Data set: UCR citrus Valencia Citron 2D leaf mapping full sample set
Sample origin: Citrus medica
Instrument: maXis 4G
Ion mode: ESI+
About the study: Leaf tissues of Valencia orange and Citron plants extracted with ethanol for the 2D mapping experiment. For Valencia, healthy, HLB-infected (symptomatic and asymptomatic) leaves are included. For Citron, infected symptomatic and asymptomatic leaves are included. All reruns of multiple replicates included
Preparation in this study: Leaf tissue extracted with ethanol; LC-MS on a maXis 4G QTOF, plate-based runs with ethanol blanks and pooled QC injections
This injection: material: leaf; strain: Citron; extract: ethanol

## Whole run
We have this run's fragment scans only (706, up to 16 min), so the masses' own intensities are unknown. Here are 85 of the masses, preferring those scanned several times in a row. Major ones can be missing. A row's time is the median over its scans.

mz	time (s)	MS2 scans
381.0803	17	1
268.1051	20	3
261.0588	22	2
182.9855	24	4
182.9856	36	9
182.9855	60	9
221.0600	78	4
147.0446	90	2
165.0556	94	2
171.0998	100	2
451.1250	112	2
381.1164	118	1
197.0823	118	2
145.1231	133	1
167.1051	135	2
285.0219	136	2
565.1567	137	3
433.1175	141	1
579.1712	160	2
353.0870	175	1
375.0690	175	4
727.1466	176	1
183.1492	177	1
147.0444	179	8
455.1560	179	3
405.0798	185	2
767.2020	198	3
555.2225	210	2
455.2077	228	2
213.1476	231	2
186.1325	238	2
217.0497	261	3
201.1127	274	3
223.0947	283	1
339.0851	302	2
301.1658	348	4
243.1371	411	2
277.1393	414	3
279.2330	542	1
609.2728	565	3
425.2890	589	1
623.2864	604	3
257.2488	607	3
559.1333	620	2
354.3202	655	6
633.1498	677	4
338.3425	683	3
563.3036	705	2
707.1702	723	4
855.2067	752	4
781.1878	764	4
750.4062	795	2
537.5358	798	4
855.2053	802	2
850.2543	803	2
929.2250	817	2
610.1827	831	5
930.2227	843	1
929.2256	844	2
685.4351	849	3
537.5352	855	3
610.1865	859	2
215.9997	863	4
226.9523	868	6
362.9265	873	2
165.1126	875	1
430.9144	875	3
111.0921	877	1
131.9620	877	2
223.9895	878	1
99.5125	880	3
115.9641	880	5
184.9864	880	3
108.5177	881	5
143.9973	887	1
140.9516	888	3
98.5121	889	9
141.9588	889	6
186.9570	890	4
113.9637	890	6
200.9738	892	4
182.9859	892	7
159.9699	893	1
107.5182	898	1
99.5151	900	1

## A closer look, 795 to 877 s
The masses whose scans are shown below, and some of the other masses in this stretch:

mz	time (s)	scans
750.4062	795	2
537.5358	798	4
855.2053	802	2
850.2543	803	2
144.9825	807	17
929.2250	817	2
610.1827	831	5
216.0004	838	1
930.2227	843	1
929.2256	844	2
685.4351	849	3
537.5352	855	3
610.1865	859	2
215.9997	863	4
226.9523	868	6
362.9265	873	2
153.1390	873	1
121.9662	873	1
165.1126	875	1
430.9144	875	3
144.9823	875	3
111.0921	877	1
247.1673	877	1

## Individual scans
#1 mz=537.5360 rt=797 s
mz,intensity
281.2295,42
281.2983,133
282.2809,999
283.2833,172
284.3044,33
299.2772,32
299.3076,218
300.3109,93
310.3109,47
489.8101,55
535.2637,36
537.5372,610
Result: Ion formula C34H69N2O2+; adduct and structure open. A better scan would help confirm this.

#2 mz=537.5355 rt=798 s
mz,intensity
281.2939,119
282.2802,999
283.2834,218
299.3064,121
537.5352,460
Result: [M+H]+ of C34H68N2O2; a weak lead is N-[2-(hexadecanoylamino)ethyl]hexadecanamide, CCCCCCCCCCCCCCCC(=O)NCCNC(=O)CCCCCCCCCCCCCCC or something close to it.
Peak formulas, by exact mass: 281.2939 C18H37N2+; 282.2802 C18H36NO+; 299.3064 C18H39N2O+; 537.5352 C34H69N2O2+ (precursor)

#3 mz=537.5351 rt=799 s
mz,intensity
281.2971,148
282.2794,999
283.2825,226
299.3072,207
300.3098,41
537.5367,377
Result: [M+H]+ of C34H68N2O2; a weak lead is N-[2-(hexadecanoylamino)ethyl]hexadecanamide, CCCCCCCCCCCCCCCC(=O)NCCNC(=O)CCCCCCCCCCCCCCC or something close to it.
Peak formulas, by exact mass: 282.2794 C18H36NO+; 299.3072 C18H39N2O+; 537.5367 C34H69N2O2+ (precursor)

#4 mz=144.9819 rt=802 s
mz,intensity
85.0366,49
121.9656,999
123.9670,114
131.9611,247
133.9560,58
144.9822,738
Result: Likely inorganic or metal-containing ion.

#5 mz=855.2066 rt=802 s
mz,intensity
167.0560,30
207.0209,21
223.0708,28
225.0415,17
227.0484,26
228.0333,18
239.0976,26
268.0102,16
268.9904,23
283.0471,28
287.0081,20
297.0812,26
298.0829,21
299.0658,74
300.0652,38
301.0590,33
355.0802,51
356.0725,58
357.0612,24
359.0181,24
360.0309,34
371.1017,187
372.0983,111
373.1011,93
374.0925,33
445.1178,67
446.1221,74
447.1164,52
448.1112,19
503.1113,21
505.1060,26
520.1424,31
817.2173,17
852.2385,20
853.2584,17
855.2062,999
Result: Tentative composition C42H40NaO18+. A better scan would help confirm this.
Peak formulas, by exact mass: 223.0708 C13H12NaO2+; 297.0812 C10H17O10+; 299.0658 C18H12NaO3+; 371.1017 C25H16NaO2+; 855.2062 C42H40NaO18+ (precursor)

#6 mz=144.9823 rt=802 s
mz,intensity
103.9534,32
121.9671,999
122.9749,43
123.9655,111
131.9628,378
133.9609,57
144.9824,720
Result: Likely inorganic or metal-containing ion.

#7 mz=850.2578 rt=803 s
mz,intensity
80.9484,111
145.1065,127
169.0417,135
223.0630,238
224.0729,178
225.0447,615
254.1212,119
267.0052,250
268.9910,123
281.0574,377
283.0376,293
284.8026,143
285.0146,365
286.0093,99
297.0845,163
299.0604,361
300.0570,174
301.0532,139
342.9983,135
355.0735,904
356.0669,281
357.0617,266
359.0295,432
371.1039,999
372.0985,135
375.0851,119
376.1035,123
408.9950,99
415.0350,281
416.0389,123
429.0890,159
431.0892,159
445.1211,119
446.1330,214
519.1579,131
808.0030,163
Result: Likely siloxane background ion. A better scan would help confirm this.

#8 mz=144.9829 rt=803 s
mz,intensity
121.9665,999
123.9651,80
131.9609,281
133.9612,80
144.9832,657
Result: Likely inorganic or metal-containing ion. A better scan would help confirm this.

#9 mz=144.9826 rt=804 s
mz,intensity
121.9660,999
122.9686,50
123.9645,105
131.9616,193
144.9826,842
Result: Likely inorganic or metal-containing ion. A better scan would help confirm this.

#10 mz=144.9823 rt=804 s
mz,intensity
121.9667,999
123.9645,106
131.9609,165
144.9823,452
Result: Likely inorganic or metal-containing ion.

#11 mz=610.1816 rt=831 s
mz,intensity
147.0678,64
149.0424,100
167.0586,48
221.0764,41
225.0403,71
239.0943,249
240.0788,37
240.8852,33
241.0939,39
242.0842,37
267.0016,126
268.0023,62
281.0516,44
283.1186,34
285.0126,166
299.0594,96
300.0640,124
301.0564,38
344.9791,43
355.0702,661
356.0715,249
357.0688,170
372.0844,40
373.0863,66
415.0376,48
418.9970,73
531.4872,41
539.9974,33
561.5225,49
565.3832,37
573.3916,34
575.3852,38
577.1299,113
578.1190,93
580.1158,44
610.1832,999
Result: Likely siloxane background ion. A better scan would help confirm this.

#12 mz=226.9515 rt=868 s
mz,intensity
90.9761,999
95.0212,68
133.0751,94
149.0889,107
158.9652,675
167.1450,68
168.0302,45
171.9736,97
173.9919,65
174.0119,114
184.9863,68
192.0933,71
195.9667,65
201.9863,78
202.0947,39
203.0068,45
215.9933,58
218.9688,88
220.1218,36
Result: Likely salt cluster ion. A better scan would help confirm this.

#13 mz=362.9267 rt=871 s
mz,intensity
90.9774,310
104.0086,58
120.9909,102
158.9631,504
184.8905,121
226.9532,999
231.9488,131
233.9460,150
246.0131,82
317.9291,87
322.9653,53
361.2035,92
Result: Likely salt cluster ion.

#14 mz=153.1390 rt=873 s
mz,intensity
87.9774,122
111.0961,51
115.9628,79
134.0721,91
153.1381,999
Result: Ion formula C9H17N2+; adduct and structure open. A better scan would help confirm this.

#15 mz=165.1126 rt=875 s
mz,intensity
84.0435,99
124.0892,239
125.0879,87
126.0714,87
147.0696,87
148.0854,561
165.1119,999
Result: Tentative composition C8H13N4+. A better scan would help confirm this.
Peak formulas, by exact mass: 148.0854 C8H10N3+ loss of NH3; 165.1119 C8H13N4+ (precursor)

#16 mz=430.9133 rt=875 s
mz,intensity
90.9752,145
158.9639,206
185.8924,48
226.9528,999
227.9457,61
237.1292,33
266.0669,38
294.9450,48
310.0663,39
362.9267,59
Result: Likely salt cluster ion.

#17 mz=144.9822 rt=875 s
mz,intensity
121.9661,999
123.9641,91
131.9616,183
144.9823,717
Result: Likely inorganic or metal-containing ion.

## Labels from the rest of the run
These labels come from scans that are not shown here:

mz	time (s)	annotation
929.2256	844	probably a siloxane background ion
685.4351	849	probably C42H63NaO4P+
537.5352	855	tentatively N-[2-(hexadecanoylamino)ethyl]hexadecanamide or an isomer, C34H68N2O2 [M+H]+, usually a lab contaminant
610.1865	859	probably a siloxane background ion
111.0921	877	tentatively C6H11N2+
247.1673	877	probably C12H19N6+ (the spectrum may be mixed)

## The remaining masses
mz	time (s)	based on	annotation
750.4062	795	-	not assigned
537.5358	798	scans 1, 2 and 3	tentatively N-[2-(hexadecanoylamino)ethyl]hexadecanamide or an isomer, C34H68N2O2 [M+H]+, usually a lab contaminant
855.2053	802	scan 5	tentatively C42H40NaO18+
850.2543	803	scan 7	probably a siloxane background ion
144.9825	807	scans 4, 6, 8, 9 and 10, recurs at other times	probably an inorganic or metal-containing ion (perhaps background, or a peak's tail)
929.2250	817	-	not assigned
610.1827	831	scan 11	probably a siloxane background ion
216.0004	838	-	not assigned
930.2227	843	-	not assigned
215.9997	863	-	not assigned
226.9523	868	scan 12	probably a salt cluster ion
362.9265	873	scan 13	probably a salt cluster ion
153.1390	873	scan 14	probably C9H17N2+
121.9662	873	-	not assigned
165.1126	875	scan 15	tentatively C8H13N4+
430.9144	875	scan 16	probably a salt cluster ion
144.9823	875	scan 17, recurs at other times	probably an inorganic or metal-containing ion (perhaps background, or a peak's tail)